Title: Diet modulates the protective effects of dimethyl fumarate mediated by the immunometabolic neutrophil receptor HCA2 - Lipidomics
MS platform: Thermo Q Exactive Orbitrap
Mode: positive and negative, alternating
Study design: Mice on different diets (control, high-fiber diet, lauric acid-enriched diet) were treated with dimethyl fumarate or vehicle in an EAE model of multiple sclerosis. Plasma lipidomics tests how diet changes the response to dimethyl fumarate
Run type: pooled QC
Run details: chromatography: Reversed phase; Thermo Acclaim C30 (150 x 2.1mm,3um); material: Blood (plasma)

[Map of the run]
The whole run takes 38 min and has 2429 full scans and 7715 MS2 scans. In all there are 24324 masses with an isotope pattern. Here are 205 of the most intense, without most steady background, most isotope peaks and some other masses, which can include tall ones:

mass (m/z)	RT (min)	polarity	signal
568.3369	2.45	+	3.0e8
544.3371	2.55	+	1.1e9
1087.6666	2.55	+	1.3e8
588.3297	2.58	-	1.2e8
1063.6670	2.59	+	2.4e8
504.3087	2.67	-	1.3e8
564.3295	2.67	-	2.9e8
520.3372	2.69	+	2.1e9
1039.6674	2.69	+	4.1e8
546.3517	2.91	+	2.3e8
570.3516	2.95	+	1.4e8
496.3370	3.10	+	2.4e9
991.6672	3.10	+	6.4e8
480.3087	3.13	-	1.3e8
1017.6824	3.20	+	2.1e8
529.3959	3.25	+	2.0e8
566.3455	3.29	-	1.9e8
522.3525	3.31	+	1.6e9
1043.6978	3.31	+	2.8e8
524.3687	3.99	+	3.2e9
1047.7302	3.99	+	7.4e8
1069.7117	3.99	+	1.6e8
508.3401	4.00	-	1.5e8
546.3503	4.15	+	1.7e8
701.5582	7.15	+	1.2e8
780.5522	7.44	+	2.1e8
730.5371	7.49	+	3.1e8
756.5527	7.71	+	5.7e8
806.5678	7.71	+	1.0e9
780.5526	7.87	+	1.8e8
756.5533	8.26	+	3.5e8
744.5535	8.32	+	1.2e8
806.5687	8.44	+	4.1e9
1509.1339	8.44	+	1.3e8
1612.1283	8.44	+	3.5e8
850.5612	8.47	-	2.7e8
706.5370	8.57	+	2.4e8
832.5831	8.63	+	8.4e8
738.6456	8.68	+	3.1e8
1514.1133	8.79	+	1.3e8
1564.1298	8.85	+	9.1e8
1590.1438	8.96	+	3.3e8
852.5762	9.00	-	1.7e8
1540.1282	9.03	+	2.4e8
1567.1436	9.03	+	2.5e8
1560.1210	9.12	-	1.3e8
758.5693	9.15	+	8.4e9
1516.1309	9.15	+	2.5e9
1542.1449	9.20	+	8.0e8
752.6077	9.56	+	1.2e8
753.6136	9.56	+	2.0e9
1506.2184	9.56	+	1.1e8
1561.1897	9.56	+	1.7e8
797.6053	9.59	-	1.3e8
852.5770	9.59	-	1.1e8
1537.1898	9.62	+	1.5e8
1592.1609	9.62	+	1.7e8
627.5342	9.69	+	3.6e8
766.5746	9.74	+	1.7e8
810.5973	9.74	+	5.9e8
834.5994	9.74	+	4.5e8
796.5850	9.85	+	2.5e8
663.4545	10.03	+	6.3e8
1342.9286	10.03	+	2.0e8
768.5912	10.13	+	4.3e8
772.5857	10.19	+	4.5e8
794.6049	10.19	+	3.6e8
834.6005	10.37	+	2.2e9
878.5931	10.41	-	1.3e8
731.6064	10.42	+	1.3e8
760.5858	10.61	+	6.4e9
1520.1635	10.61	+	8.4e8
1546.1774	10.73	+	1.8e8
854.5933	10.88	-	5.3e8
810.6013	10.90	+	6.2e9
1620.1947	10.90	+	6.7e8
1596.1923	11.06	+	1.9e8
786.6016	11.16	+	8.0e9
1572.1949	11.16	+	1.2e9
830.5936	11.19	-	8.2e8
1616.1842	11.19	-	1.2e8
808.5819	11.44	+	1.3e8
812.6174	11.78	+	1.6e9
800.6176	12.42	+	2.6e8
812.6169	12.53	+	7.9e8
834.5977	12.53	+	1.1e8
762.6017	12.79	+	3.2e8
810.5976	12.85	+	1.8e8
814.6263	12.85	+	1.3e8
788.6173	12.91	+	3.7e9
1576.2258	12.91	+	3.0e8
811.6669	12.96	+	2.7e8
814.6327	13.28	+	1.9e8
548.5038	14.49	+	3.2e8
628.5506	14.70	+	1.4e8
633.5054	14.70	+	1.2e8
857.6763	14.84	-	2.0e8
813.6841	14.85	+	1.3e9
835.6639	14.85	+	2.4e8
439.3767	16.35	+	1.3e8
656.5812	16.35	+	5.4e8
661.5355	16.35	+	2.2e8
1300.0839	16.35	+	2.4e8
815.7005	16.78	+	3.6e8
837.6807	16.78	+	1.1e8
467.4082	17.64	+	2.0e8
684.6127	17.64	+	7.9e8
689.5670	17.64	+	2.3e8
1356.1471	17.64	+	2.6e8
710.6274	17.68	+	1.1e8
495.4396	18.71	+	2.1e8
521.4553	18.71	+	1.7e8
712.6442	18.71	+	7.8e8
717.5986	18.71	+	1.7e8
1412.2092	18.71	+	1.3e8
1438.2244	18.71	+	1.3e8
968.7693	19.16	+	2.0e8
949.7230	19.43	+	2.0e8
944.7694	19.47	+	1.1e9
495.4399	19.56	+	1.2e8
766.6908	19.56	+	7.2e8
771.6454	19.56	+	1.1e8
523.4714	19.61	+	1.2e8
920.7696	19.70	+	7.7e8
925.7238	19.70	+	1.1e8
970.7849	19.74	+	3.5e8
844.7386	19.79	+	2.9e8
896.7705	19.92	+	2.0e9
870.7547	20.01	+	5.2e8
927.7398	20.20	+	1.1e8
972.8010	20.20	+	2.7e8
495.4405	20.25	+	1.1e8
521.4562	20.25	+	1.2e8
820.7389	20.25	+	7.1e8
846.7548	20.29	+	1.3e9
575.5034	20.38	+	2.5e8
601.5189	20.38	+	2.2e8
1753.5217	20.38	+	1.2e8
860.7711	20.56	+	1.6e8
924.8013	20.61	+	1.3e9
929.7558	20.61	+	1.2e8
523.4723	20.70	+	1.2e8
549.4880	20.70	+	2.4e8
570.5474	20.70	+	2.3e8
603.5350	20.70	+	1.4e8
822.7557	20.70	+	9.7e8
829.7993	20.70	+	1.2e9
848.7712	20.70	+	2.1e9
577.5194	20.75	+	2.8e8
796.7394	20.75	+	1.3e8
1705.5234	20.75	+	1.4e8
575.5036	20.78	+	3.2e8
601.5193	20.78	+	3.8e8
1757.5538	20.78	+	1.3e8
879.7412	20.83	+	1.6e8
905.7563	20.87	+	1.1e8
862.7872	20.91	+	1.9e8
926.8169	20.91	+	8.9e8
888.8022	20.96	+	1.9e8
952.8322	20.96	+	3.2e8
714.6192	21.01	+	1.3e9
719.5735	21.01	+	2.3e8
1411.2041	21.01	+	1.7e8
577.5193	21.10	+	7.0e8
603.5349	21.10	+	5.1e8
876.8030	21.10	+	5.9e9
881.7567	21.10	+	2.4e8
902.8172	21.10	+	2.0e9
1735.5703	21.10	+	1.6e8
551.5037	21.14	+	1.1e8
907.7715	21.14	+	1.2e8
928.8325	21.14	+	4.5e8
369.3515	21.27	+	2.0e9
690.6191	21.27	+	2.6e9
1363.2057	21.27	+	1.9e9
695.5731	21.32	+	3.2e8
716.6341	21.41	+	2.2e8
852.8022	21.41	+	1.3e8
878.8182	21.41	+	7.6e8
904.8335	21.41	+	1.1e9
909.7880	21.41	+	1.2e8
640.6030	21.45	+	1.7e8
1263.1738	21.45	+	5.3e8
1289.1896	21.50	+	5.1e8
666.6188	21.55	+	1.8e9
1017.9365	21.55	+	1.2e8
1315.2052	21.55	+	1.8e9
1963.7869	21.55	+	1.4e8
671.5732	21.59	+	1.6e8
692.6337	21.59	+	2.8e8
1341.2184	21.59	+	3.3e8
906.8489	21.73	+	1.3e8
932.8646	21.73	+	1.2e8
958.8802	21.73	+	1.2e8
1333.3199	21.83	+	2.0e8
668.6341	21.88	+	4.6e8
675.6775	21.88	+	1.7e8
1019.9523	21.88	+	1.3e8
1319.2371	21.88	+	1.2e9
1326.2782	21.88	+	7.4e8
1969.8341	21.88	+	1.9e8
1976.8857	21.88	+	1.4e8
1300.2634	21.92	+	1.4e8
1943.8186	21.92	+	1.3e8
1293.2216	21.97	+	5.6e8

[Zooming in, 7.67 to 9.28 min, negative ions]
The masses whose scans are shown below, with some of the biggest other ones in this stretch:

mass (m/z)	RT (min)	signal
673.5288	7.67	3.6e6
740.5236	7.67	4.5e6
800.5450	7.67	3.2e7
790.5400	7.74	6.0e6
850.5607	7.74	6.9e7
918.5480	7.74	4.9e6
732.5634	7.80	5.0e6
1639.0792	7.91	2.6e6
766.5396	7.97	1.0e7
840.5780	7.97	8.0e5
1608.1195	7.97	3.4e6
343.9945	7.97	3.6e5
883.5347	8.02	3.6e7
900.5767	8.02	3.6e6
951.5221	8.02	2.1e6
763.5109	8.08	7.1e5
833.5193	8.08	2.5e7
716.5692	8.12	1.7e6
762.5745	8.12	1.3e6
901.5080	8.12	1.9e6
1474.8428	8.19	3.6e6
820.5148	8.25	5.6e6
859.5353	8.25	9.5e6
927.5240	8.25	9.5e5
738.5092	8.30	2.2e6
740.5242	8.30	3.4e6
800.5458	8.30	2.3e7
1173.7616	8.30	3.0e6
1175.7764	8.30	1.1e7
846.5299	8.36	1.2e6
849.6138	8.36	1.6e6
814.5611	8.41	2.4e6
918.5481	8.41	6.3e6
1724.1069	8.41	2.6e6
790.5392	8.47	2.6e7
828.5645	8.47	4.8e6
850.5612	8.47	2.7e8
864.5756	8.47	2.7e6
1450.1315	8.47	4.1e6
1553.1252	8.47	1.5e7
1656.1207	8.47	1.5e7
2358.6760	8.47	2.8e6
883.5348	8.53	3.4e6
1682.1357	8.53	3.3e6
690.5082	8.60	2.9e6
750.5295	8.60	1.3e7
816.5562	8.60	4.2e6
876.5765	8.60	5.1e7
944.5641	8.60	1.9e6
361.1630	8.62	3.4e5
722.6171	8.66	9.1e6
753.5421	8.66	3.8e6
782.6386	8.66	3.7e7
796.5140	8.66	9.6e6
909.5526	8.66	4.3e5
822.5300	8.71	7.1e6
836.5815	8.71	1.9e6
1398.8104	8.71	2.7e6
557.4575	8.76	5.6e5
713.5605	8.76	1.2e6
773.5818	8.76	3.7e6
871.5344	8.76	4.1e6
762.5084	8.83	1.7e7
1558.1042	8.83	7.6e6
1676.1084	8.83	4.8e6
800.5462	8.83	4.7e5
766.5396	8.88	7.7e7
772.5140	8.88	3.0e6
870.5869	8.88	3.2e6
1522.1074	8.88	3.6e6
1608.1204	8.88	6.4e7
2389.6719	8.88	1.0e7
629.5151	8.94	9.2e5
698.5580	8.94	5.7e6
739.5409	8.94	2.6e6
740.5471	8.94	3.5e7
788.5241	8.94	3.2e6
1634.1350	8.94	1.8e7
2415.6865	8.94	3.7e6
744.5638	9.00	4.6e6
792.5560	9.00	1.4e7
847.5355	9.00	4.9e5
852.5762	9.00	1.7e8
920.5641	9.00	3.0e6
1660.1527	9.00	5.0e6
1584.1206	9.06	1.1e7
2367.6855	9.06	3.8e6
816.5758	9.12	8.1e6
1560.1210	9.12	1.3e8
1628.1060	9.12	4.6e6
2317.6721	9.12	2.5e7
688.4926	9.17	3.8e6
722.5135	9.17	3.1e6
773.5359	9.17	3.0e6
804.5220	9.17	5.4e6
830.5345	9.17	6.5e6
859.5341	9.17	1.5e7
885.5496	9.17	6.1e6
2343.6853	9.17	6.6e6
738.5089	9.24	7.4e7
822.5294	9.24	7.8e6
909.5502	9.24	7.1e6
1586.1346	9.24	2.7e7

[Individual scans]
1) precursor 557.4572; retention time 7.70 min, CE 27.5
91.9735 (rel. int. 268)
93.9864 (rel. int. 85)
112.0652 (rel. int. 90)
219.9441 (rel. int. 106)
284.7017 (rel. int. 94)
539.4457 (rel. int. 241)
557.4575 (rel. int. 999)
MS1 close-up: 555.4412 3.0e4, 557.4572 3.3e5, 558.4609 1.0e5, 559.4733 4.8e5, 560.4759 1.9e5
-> Tentative composition C36H61O4-. A better scan would help confirm this.

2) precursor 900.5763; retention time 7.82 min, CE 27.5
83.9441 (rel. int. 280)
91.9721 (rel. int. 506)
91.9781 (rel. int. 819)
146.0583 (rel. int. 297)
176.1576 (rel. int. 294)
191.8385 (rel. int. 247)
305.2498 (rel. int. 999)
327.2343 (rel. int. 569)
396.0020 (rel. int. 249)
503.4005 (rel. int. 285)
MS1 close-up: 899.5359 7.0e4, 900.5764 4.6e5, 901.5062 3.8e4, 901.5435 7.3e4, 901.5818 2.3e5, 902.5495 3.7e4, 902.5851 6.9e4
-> Tentative composition C51H83NO10P-. Confidence 0.76.
Peaks: 327.2343 C22H31O2- | 305.2498 C20H33O2-

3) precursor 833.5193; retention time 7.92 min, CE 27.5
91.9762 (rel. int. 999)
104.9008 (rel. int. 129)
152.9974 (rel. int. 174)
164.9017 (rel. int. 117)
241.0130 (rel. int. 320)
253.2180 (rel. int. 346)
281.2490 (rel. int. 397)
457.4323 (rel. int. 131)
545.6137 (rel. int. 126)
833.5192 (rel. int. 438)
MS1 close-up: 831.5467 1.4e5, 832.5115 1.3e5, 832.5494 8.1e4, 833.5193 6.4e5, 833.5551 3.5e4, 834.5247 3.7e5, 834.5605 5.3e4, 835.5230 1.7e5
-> The fragments point to phosphatidylinositol: PI 16:1_18:1, C43H79O13P, [M-H]-.
Peaks: 833.5192 C43H78O13P- (precursor) | 281.2490 C18H33O2- | 253.2180 C16H29O2- | 241.0130 C6H10O8P- | 152.9974 C3H6O5P-

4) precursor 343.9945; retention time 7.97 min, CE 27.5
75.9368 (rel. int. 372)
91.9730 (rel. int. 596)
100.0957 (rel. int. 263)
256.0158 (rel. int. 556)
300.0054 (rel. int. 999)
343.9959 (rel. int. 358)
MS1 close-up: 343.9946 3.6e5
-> Tentative composition C14H6ClF3NO4-. Confidence 0.86.
Peaks: 343.9959 C14H6ClF3NO4- (precursor) | 300.0054 C13H6ClF3NO2- (CO2 lost) | 256.0158 C12H6ClF3N- (C2O4 lost)
Ranked candidates for C14H7ClF3NO4 [M-H]-: 12% C=C(C#CC1(C(F)(F)F)OC(=O)Nc2ccc(Cl)cc21)C(=O)O (in silico) | 7% O=C(O)C=CC#CC1(C(F)(F)F)OC(=O)Nc2ccc(Cl)cc21 (in silico) | 81% other

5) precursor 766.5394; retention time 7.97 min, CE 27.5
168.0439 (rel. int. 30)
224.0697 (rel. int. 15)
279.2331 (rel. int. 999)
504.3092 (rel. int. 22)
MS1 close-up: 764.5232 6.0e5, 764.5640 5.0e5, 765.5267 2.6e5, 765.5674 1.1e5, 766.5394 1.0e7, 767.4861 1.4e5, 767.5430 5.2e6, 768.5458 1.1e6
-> C43H77NO8P-; most likely C43H78NO8P as [M-H]-. No structure assigned. Confidence 0.99. Class: Glycerophospholipids.
Peaks: 279.2331 C18H31O2-
Ranked candidates: 20% CCCCCC=CCC=CCCCCCCCC(=O)OCC(COP(=O)(O)OCCN(C)C)OC(=O)CCCCCCCC=CCC=CCCCCC as [M-H]- | 4% CCCCCC=CCC=CCCCCCCCC(=O)OCC(OC(=O)CCCCCCCC=CCC=CCCCCC)OP(=O)(O)OCC[N+](C)(C)C as [M-H]- | 76% other

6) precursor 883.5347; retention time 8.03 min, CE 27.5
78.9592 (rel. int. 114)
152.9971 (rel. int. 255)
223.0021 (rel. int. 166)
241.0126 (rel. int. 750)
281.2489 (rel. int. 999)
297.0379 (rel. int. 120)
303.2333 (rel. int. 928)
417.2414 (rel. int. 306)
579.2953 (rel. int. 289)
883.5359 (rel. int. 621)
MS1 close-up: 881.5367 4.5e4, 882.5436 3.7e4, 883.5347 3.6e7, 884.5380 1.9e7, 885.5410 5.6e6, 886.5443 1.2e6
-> Lipid: PI 18:1_20:4 (C47H81O13P, [M-H]-).
Peaks: 883.5359 C47H80O13P- (precursor) | 579.2953 C27H48O11P- | 417.2414 C21H38O6P- | 303.2333 C20H31O2- | 297.0379 C9H14O9P- | 281.2489 C18H33O2- | 241.0126 C6H10O8P- | 223.0021 C6H8O7P- | 152.9971 C3H6O5P- | 78.9592 O3P-

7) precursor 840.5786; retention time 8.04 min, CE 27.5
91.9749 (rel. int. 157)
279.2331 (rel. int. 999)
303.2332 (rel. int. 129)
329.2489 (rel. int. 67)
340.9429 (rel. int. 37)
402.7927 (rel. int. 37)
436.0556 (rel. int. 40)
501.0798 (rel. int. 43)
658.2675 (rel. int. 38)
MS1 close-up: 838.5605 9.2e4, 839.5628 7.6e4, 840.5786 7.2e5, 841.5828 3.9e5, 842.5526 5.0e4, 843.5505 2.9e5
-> Tentative composition C46H83NO10P-. A better scan would help confirm this. Confidence 0.73.
Peaks: 329.2489 C22H33O2- | 303.2332 C20H31O2- | 279.2331 C18H31O2-

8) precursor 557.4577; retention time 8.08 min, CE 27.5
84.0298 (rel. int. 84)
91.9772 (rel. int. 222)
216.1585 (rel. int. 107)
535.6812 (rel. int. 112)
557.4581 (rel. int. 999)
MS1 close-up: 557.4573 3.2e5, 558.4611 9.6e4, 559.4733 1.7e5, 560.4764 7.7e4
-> The ion is C36H61O4-. A better scan would help confirm this.

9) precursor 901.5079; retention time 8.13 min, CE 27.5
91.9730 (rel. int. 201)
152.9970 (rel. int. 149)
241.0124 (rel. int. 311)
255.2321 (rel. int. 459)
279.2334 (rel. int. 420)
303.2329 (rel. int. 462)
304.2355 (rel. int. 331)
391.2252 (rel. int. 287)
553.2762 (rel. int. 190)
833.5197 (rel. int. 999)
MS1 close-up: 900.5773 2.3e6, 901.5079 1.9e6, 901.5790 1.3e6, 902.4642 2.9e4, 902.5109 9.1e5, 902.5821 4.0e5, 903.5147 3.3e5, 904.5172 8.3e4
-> This mass peaks at the same time as that of scan 3, and together they fit one molecule, C43H79O13P, as [M-H]- there and [M-H+HCOONa]- here. Going by this scan only: Tentative composition C46H78O15P-. Confidence 0.67.
Peaks: 553.2762 C25H46O11P- | 391.2252 C19H36O6P- | 303.2329 C20H31O2- | 279.2334 C18H31O2- | 255.2321 C16H31O2- | 241.0124 C6H10O8P- | 152.9970 C3H6O5P-

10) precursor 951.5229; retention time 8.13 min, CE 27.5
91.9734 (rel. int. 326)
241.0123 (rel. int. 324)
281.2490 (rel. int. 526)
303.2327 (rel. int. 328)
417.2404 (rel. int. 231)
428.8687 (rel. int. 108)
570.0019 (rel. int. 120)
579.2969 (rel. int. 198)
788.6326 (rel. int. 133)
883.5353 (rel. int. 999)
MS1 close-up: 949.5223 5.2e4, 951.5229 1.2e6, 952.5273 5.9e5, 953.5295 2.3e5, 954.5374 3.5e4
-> Comes out with scan 6, and the two masses fit one molecule, C47H81O13P, as [M-H]- there and [M-H+HCOONa]- here. Lipid PI 38:5 (C47H81O13P, [M-H+HCOONa]-); chains and positions are not fixed. This ion alone may not settle the call. Confidence 0.93.

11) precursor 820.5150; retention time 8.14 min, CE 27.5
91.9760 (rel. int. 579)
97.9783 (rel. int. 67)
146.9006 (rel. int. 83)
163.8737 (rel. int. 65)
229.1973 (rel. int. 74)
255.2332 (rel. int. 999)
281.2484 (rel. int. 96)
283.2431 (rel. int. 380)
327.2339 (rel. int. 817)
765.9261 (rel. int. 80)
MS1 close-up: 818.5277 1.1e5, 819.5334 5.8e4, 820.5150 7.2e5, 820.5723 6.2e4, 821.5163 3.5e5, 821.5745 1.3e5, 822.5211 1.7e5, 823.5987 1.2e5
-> C45H75NO10P-; most likely C45H76NO10P as [M-H]-. No structure assigned. Confidence 0.74. Class: Glycerophospholipids.
Peaks: 283.2431 C21H31- | 281.2484 C18H33O2- | 255.2332 C16H31O2- | 229.1973 C17H25-

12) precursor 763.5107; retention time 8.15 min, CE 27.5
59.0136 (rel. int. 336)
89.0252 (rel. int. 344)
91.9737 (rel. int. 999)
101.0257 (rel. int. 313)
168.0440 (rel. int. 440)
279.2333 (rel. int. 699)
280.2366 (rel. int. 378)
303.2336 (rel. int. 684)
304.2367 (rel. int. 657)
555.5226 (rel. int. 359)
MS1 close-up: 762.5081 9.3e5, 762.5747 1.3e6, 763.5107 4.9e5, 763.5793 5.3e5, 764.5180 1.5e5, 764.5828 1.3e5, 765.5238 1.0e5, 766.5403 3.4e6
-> The ion is C43H73NO8P-. The selected precursor is its M+1 isotope peak. The spectrum may be mixed.

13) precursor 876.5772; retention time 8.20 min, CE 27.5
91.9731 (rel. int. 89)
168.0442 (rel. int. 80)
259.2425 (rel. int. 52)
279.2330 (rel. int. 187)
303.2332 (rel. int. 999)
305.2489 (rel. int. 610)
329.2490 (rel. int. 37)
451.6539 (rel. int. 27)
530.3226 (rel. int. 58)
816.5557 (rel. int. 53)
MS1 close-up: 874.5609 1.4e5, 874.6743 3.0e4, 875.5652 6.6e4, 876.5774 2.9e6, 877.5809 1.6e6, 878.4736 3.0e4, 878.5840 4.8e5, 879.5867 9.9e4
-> Lipid: PC 20:3_20:4 (C48H82NO8P, [M+HCOO]-).
Peaks: 816.5557 C47H79NO8P- (C2H4O2 lost) | 305.2489 C20H33O2- | 303.2332 C20H31O2- | 279.2330 C18H31O2- | 259.2425 C19H31- | 168.0442 C4H11NO4P-

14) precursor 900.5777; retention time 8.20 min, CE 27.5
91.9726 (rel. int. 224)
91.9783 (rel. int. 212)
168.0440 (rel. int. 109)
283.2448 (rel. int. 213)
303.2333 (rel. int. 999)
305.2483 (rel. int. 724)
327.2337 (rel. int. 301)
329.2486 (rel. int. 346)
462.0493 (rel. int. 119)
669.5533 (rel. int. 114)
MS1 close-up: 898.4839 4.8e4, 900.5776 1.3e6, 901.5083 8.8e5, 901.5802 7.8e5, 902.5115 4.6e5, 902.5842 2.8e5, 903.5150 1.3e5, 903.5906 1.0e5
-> Tentative composition C51H83NO10P-. Confidence 0.66.
Peaks: 329.2486 C22H33O2- | 305.2483 C20H33O2- | 303.2333 C20H31O2- | 283.2448 C21H31- | 168.0440 C4H11NO4P-

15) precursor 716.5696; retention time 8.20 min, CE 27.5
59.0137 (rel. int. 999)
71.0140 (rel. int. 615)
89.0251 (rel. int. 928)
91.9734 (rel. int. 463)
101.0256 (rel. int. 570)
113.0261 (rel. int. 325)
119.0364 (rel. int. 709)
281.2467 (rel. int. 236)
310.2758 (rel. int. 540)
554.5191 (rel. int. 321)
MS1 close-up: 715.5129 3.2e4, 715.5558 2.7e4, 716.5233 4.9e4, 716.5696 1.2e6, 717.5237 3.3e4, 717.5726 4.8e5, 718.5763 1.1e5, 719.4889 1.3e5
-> Likely the lipid HexCer 34:0;O3 (C40H79NO9, [M-H]-). Confidence 0.81.
Peaks: 554.5191 C34H68NO4- (C6H10O5 lost) | 310.2758 C19H36NO2- | 119.0364 C4H7O4- | 101.0256 C4H5O3- | 89.0251 C3H5O3- | 71.0140 C3H3O2- | 59.0137 C2H3O2-

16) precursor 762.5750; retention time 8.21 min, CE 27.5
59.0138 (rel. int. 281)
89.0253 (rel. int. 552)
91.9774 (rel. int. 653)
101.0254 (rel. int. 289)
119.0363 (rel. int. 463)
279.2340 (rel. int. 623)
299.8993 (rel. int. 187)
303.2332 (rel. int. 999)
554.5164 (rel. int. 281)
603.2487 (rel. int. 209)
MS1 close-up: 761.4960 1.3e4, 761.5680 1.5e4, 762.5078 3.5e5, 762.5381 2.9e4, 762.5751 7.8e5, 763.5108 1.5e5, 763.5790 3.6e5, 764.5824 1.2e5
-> Appears at about the same time as scan 15, and together they fit one molecule, C40H79NO9, as [M-H]- there and [M+HCOO]- here. The ion is then C41H80NO11-.
Peaks: 554.5164 C34H68NO4- | 303.2332 C20H31O2- | 279.2340 C18H31O2- | 119.0363 C4H7O4- | 101.0254 C4H5O3- | 89.0253 C3H5O3- | 59.0138 C2H3O2-

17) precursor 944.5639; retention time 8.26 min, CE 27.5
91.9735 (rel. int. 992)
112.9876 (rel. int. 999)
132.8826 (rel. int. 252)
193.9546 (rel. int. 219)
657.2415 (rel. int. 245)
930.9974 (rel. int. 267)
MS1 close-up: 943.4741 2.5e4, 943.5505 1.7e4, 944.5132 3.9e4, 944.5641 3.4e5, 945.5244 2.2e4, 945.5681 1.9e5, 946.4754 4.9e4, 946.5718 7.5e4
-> Appears at about the same time as scan 13, and the two masses fit one molecule, C48H82NO8P, as [M+HCOO]- there and [M+HCOO+HCOONa]- here. So this ion is probably C50H84NNaO12P-.

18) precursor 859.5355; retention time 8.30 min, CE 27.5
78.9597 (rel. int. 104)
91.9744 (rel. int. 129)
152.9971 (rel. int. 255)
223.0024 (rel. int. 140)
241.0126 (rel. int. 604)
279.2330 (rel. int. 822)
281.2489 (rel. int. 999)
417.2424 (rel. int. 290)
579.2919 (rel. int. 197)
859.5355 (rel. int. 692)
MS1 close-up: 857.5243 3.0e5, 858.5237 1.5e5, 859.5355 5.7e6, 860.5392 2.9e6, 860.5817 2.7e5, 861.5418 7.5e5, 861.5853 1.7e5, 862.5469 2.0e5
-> Level 3: PI 18:1_18:2 | C45H81O13P | [M-H]-.
Peaks: 859.5355 C45H80O13P- (precursor) | 579.2919 C27H48O11P- | 281.2489 C18H33O2- | 279.2330 C18H31O2- | 241.0126 C6H10O8P- | 223.0024 C6H8O7P- | 152.9971 C3H6O5P- | 78.9597 O3P-

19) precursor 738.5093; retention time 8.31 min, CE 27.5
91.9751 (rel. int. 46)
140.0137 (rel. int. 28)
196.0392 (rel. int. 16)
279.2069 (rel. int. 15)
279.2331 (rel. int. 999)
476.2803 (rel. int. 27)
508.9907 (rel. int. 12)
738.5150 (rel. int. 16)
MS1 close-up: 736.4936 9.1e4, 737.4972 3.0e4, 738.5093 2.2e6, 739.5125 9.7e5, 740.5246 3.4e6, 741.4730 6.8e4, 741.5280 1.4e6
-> [M-H]- of PE 18:2_18:2, C41H74NO8P (rule-based lipid annotation).
Peaks: 738.5150 C41H73NO8P- (precursor) | 279.2331 C18H31O2-

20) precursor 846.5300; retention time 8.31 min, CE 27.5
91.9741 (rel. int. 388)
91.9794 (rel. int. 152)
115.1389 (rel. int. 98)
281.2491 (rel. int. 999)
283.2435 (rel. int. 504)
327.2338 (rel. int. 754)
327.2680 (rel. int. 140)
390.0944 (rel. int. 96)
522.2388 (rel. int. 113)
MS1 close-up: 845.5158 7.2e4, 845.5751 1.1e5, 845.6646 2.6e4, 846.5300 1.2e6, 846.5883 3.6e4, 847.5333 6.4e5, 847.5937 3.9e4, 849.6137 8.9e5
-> Likely the lipid PC 38:8 (C46H76NO8P, [M+HCOO]-). Confidence 0.78.
Peaks: 283.2435 C21H31- | 281.2491 C18H33O2-

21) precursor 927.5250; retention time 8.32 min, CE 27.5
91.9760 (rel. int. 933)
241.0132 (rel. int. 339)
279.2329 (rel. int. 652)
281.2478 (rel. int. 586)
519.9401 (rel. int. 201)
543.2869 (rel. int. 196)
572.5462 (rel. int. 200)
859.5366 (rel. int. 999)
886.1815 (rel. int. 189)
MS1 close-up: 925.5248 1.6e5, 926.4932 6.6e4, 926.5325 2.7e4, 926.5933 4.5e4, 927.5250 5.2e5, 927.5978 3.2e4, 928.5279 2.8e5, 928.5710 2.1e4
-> Appears at about the same time as scan 18, and together they fit one molecule, C45H81O13P, as [M-H]- there and [M-H+HCOONa]- here. Lipid PI 36:3 (C45H81O13P, [M-H+HCOONa]-); chains and positions are not fixed. This ion alone may not settle the call. Confidence 0.92.

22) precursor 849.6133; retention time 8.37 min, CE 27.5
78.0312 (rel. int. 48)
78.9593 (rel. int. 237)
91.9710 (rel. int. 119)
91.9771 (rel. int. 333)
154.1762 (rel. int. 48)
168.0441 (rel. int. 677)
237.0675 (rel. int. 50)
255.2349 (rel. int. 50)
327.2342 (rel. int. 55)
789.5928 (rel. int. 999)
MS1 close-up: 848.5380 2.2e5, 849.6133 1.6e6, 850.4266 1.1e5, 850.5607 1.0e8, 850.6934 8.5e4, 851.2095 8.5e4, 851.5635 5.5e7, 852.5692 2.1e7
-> A weak lead: SM 42:6;O2, C47H85N2O6P, [M+HCOO]-. Confidence 0.70.
Peaks: 789.5928 C46H82N2O6P- (C2H4O2 lost) | 327.2342 C22H31O2- | 255.2349 C16H31O2- | 237.0675 C14H9N2O2- | 168.0441 C4H11NO4P- | 78.9593 O3P-

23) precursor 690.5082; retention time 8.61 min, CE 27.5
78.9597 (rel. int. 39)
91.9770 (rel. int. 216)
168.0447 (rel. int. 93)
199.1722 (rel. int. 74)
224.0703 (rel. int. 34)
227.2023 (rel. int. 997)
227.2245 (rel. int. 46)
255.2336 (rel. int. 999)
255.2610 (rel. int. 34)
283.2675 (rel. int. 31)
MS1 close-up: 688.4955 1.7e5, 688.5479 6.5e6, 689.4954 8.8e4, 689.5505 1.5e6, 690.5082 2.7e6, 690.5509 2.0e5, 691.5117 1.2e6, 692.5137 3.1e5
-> The ion is C37H73NO8P-. Confidence 0.94. Class: Glycerophospholipids.
Peaks: 255.2336 C16H31O2- | 227.2023 C14H27O2- | 199.1722 C12H23O2- | 168.0447 C4H11NO4P-

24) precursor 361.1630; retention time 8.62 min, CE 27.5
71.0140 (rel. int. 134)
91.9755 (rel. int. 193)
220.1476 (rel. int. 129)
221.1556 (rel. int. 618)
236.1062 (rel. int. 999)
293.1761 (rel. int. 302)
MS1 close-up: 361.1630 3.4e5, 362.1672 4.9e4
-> C18H26NaO6-; most likely C17H26O4 as [M-H+HCOONa]-. No structure assigned. This ion alone may not settle the call. Confidence 0.83.
Peaks: 236.1062 C13H16O4-• | 221.1556 C14H21O2- (C4H5NaO4 lost) | 220.1476 C14H20O2-• | 71.0140 C3H3O2-

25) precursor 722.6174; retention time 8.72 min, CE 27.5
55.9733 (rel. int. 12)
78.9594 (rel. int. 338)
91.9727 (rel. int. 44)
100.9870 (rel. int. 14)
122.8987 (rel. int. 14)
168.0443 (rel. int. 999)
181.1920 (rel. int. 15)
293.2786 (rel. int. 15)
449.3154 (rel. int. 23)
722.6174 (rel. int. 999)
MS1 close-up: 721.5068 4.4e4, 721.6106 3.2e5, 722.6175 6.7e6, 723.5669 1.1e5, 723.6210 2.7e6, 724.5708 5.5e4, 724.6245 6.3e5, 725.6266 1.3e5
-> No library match. Candidate ion formulas, none certain: C39H85N3O6P- 0.17.

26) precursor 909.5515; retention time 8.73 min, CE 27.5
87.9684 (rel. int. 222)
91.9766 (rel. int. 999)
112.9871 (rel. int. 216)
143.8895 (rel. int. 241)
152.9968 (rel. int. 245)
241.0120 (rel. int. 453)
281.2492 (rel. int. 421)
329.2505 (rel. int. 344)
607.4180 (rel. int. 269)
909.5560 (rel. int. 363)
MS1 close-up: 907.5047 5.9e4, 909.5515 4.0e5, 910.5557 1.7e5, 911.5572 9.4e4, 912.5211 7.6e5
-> [M-H]- of PI 18:1_22:5, C49H83O13P (rule-based lipid annotation). Double-bond positions are not determined.
Peaks: 909.5560 C49H82O13P- (precursor) | 607.4180 C35H60O6P- | 329.2505 C22H33O2- | 281.2492 C18H33O2- | 241.0120 C6H10O8P- | 152.9968 C3H6O5P-

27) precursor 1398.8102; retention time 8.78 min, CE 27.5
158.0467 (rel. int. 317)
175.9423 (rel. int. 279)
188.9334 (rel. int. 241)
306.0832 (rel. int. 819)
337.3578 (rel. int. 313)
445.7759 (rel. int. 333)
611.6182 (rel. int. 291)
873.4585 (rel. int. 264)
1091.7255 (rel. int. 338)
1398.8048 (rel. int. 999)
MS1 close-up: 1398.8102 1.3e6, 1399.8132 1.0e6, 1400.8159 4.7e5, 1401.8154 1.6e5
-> Tentative composition C67H120N3O27-. Confidence 0.59.
Peaks: 1398.8048 C67H120N3O27- (precursor) | 337.3578 C22H45N2- | 306.0832 C11H16NO9- | 158.0467 C6H8NO4-
Ranked candidates for C67H121N3O27 [M-H]-: 22% CCCCCCCCCCCCCC=CC(O)C(COC1OC(CO)C(OC2OC(CO)C(OC3OC(CO)C(O)C(O)C3NC(C)=O)C(OC3(C(=O)O)CC(O)C(NC(=O)CO)C(C(O)C(O)CO)O3)C2O)C(O)C1O)NC(=O)CCCCCCCCCCCCCCCCC | 78% other

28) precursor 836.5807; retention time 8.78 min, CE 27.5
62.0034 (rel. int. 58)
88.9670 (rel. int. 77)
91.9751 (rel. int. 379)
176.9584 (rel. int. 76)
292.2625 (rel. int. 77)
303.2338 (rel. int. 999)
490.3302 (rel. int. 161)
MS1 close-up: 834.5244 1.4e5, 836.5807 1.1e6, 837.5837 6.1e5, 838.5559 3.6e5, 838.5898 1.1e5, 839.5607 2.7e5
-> C47H83NO9P-; most likely C46H82NO7P as [M+HCOO]-. No structure assigned. Confidence 0.82. Class: Glycerophospholipids.
Peaks: 490.3302 C25H49NO6P- | 303.2338 C20H31O2- | 62.0034 C4N-

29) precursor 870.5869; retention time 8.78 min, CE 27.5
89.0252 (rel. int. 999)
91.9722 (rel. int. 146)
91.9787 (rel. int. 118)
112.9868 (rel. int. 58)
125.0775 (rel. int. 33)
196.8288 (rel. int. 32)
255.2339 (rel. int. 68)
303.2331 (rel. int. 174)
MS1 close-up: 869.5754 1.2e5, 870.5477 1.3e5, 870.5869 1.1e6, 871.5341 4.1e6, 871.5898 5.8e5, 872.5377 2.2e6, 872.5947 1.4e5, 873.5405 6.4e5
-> Tentative composition C47H85NO11P-. This ion alone may not settle the call. Confidence 0.79.
Peaks: 303.2331 C20H31O2- | 255.2339 C16H31O2- | 89.0252 C3H5O3-

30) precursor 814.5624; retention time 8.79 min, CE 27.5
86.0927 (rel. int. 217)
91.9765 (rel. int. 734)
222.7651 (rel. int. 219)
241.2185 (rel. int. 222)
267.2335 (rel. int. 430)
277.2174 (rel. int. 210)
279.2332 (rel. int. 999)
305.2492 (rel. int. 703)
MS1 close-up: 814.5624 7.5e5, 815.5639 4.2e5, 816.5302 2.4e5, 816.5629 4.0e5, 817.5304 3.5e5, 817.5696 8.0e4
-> C44H81NO10P-; most likely C43H80NO8P as [M+HCOO]-. No structure assigned. Confidence 0.87. Class: Glycerophospholipids.
Peaks: 305.2492 C20H33O2- | 279.2332 C18H31O2- | 277.2174 C18H29O2- | 267.2335 C17H31O2- | 241.2185 C15H29O2-

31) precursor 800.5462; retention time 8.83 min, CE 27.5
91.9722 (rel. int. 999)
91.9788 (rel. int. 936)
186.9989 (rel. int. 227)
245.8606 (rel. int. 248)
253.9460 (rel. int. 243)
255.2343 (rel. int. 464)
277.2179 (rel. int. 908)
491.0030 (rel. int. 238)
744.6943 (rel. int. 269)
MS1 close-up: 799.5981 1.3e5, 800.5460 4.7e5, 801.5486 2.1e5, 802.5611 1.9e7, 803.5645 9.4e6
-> Tentative composition C43H79NO10P-. Some main peaks are unassigned, so the spectrum may be mixed.

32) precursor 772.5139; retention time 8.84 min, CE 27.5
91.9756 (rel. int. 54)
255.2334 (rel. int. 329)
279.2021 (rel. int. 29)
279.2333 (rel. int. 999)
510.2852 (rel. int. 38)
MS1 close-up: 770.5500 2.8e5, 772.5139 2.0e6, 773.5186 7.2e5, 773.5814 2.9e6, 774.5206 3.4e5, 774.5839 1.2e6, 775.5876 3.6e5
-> C41H75NO10P-; most likely C41H76NO10P as [M-H]-. No structure assigned. Confidence 0.82.
Peaks: 279.2333 C18H31O2- | 255.2334 C16H31O2-
Ranked candidates for C41H76NO10P [M-H]-: 15% CCCCCC=CCC=CCCCCCCCC(=O)OC(COC(=O)CCCCCCCCCCCCCCC)COP(=O)(O)OCCNCC(=O)O | 85% other

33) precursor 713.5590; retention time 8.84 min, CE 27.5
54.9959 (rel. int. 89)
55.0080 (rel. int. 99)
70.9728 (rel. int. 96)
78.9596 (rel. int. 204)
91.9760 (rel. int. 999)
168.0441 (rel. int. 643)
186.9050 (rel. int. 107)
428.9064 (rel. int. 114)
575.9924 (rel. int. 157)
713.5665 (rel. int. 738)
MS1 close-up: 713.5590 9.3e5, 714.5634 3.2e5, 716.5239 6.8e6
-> Tentative composition C40H78N2O6P-.

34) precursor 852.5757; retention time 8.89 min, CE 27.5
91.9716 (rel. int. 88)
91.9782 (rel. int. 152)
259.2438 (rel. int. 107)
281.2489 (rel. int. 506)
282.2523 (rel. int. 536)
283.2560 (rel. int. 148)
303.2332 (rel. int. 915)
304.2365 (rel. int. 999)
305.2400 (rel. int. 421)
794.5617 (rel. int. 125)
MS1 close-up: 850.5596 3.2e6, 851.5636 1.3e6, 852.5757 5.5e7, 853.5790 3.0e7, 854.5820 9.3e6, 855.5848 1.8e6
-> The ion is C47H83NO10P-.

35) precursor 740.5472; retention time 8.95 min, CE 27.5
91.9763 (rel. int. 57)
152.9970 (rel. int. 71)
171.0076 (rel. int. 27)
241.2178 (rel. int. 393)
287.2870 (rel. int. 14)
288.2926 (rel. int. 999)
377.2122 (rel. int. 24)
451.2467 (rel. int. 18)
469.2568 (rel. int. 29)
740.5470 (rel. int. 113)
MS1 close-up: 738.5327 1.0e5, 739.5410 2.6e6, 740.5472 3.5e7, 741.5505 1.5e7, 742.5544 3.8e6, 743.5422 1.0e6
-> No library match. Candidate ion formulas, none certain: C38H79NO10P- 0.59. Assuming C38H79NO10P-: assigned product ions: 288.2926 C17H38NO2-, 241.2178 C15H29O2-, 152.9970 C3H6O5P-.

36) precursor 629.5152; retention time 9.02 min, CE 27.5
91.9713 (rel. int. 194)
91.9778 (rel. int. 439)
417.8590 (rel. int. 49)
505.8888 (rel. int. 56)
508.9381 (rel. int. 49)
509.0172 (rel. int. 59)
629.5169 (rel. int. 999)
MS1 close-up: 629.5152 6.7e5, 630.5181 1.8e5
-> Reads as inorganic or metal-containing ion. Confidence 0.65.

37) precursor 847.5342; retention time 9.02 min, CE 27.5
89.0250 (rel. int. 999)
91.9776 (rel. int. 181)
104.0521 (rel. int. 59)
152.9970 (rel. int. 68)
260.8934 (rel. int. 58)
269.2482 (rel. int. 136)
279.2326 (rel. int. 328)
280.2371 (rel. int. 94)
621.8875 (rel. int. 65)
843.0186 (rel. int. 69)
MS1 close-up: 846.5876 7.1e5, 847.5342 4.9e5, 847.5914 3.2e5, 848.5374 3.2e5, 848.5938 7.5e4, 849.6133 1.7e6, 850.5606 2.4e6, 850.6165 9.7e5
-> Tentative composition C44H80O13P-. Confidence 0.66.
Peaks: 279.2326 C18H31O2- | 269.2482 C17H33O2- | 152.9970 C3H6O5P- | 89.0250 C3H5O3-

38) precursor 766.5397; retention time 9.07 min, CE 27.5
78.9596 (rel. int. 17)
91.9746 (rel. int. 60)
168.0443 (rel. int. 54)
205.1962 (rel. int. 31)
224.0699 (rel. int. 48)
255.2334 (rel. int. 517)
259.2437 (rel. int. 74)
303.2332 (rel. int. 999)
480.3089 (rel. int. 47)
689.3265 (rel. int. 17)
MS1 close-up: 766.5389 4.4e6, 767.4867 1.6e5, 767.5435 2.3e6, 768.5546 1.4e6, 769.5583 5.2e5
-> C43H77NO8P-; most likely C43H78NO8P as [M-H]-. No structure assigned. Confidence 1.00. Class: Glycerophospholipids.
Peaks: 480.3089 C23H47NO7P- | 303.2332 C20H31O2- | 259.2437 C19H31- | 255.2334 C16H31O2- | 224.0699 C7H15NO5P- | 168.0443 C4H11NO4P-
Ranked candidates for C43H78NO8P [M-H]-: 17% CCCCCC=CCC=CCC=CCC=CCCCC(=O)OC(COC(=O)CCCCCCCCCCCCCCC)COP(=O)(O)OCCN(C)C | 6% CCC=CCC=CCC=CCC=CCCCCCCC(=O)OCC(COP(=O)(O)OCCN(C)C)OC(=O)CCCCCCCCCCCCCCC | 77% other

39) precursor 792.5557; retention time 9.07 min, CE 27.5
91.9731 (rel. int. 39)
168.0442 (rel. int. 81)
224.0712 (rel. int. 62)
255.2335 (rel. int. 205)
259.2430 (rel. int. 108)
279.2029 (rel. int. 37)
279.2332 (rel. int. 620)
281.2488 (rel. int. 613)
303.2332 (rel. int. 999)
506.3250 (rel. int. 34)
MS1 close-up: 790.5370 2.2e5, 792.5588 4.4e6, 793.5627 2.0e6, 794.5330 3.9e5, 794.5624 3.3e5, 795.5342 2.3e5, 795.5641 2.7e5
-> [M-H]- of C45H80NO8P; a weak lead is PE-NMe2(20:4(8Z,11Z,14Z,17Z)/18:1(11Z)), CCC=CCC=CCC=CCC=CCCCCCCC(=O)OCC(COP(=O)(O)OCCN(C)C)OC(=O)CCCCCCCCCC=CCCCCCC or something close to it. Confidence 0.52. Class: Glycerophospholipids.
Peaks: 303.2332 C20H31O2- | 281.2488 C18H33O2- | 279.2332 C18H31O2- | 259.2430 C19H31- | 255.2335 C16H31O2- | 168.0442 C4H11NO4P-
Ranked candidates for C45H80NO8P [M-H]-: 10% PE-NMe2(20:4(8Z,11Z,14Z,17Z)/18:1(11Z)), CCC=CCC=CCC=CCC=CCCCCCCC(=O)OCC(COP(=O)(O)OCCN(C)C)OC(=O)CCCCCCCCCC=CCCCCCC | 8% PE-NMe2(18:1(11Z)/20:4(8Z,11Z,14Z,17Z)), CCC=CCC=CCC=CCC=CCCCCCCC(=O)OC(COC(=O)CCCCCCCCCC=CCCCCCC)COP(=O)(O)OCCN(C)C | 82% other

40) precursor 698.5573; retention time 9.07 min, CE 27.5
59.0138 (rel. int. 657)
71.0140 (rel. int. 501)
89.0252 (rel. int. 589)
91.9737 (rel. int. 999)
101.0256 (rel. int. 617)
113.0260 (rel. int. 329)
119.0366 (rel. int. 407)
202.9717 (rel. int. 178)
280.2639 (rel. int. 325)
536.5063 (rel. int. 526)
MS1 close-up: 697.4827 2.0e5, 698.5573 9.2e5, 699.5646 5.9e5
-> The ion is C40H76NO8-. Confidence 0.96. Class: Sphingolipids.
Peaks: 536.5063 C34H66NO3- (C6H10O5 lost) | 280.2639 C18H34NO- | 119.0366 C4H7O4- | 113.0260 C5H5O3- | 101.0256 C4H5O3- | 89.0252 C3H5O3- | 71.0140 C3H3O2- | 59.0138 C2H3O2-

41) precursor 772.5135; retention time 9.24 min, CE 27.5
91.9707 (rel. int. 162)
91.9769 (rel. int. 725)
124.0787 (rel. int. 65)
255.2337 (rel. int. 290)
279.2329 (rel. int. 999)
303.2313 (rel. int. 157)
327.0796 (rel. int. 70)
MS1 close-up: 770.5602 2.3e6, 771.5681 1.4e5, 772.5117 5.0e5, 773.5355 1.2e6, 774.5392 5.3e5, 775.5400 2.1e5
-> Tentative composition C41H75NO10P-. A better scan would help confirm this. Confidence 0.70.
Peaks: 327.0796 C18H16O4P- | 279.2329 C18H31O2- | 255.2337 C16H31O2-

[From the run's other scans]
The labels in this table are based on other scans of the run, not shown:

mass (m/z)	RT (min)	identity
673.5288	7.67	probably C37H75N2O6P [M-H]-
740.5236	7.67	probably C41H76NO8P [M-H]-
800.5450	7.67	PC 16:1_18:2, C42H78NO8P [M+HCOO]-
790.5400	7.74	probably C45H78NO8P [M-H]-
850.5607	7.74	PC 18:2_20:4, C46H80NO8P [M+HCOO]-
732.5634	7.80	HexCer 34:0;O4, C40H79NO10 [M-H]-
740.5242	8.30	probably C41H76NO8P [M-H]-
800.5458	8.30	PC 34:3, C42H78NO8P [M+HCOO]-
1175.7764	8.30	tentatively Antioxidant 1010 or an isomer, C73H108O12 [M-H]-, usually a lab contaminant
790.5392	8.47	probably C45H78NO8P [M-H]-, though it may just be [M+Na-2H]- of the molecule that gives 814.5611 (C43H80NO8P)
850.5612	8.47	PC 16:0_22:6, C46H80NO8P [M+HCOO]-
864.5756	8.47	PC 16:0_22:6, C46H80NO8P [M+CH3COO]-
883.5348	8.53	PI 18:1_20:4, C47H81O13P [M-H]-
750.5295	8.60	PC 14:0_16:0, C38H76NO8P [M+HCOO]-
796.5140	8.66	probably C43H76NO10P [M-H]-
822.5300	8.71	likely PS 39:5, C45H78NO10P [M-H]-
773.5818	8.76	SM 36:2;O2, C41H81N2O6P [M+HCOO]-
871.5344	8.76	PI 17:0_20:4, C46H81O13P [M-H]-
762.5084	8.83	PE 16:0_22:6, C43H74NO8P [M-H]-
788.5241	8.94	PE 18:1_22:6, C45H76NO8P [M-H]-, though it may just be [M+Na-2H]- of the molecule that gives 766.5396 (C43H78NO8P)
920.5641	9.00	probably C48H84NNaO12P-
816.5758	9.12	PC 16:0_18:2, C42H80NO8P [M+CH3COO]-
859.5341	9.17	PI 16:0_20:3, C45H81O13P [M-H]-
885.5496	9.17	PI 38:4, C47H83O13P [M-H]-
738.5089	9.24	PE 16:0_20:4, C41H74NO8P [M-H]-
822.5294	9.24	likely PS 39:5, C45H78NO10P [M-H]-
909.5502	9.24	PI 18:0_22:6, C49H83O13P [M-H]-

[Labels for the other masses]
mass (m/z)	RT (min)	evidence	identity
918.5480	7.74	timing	probably [M+HCOO+HCOONa]- of the molecule that gives 850.5607 (PC 18:2_20:4)
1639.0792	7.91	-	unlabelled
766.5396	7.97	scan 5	probably C43H78NO8P [M-H]-
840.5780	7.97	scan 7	tentatively C46H83NO10P-
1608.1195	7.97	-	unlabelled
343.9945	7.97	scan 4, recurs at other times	tentatively C14H6ClF3NO4- (perhaps background, or a peak's tail)
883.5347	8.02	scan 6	PI 18:1_20:4, C47H81O13P [M-H]-
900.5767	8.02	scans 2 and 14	tentatively C51H83NO10P-
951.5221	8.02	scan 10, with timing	probably [M-H+HCOONa]- of the molecule that gives 883.5347 (PI 18:1_20:4)
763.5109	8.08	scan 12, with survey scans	probably an isotope peak of 762.5071
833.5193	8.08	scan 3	PI 16:1_18:1, C43H79O13P [M-H]-
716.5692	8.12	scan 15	likely HexCer 34:0;O3, C40H79NO9 [M-H]-
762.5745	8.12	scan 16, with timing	probably [M+HCOO]- of the molecule that gives 716.5692 (likely HexCer 34:0;O3)
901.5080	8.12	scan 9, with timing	tentatively C46H78O15P-, though it may just be [M-H+HCOONa]- of the molecule that gives 833.5193 (PI 16:1_18:1)
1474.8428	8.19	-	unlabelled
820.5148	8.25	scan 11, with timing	probably C45H76NO10P [M-H]-, though it may just be [M-H+CH3COONa]- of the molecule that gives 738.5092 (PE 18:2_18:2)
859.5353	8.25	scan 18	PI 18:1_18:2, C45H81O13P [M-H]-
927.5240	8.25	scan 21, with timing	probably [M-H+HCOONa]- of the molecule that gives 859.5353 (PI 18:1_18:2)
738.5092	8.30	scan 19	PE 18:2_18:2, C41H74NO8P [M-H]-
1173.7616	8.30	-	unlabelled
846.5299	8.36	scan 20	likely PC 38:8, C46H76NO8P [M+HCOO]-
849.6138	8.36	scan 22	tentatively SM 42:6;O2, C47H85N2O6P [M+HCOO]-
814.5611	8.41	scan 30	probably C43H80NO8P [M+HCOO]-
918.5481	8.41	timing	probably [M+HCOO+HCOONa]- of the molecule that gives 850.5612 (PC 16:0_22:6)
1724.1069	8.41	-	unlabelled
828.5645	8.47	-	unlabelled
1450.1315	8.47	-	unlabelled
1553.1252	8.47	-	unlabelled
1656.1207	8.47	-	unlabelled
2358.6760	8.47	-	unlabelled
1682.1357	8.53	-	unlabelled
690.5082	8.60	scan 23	C37H73NO8P-
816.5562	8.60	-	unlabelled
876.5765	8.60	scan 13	PC 20:3_20:4, C48H82NO8P [M+HCOO]-
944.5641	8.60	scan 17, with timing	probably [M+HCOO+HCOONa]- of the molecule that gives 876.5765 (PC 20:3_20:4)
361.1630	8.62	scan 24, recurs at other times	probably C17H26O4 [M-H+HCOONa]- (perhaps background, or a peak's tail)
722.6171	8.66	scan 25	unlabelled
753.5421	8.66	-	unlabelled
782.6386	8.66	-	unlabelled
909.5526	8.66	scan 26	PI 18:1_22:5, C49H83O13P [M-H]-
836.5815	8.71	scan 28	probably C46H82NO7P [M+HCOO]-
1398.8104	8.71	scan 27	tentatively C67H120N3O27-
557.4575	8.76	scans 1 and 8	tentatively C36H61O4-
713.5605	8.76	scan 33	tentatively C40H78N2O6P-
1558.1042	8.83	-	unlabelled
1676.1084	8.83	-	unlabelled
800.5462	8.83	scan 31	tentatively C43H79NO10P- (the spectrum may be mixed)
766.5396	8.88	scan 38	probably C43H78NO8P [M-H]-
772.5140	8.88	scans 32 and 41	probably C41H76NO10P [M-H]-
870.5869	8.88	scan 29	tentatively C47H85NO11P-
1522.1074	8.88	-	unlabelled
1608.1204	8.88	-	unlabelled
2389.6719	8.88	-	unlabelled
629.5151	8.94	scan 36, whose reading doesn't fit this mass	unlabelled
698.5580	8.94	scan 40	C40H76NO8-
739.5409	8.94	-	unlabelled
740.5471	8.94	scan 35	unlabelled
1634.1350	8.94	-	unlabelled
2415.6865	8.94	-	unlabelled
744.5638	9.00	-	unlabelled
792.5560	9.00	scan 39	tentatively PE-NMe2(20:4(8Z,11Z,14Z,17Z)/18:1(11Z)) or an isomer, C45H80NO8P [M-H]-
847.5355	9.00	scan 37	tentatively C44H80O13P-
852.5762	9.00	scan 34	probably C47H83NO10P-
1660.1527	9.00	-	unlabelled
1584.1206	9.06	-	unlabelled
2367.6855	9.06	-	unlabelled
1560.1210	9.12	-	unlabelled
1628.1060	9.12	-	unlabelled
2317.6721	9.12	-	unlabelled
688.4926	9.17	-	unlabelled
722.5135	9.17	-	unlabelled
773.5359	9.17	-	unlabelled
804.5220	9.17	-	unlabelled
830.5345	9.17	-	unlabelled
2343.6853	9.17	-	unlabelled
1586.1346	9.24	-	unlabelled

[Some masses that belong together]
- At 7.74 min, 2 masses probably come from one molecule, PC 18:2_20:4 (C46H80NO8P): 850.5607 [M+HCOO]- and 918.5480 [M+HCOO+HCOONa]-.
- At 8.02 min, 2 masses probably come from one molecule, PI 18:1_20:4 (C47H81O13P): 883.5347 [M-H]- and 951.5221 [M-H+HCOONa]-.
- At 8.12 min, 2 masses probably come from one molecule, likely HexCer 34:0;O3 (C40H79NO9): 716.5692 [M-H]- and 762.5745 [M+HCOO]-.
- At 8.25 min, 2 masses probably come from one molecule, PI 18:1_18:2 (C45H81O13P): 859.5353 [M-H]- and 927.5240 [M-H+HCOONa]-.
- At 8.47 min, 2 masses probably come from one molecule, PC 16:0_22:6 (C46H80NO8P): 850.5612 [M+HCOO]- and 918.5481 [M+HCOO+HCOONa]-.
- At 8.60 min, 2 masses probably come from one molecule, PC 20:3_20:4 (C48H82NO8P): 876.5765 [M+HCOO]- and 944.5641 [M+HCOO+HCOONa]-.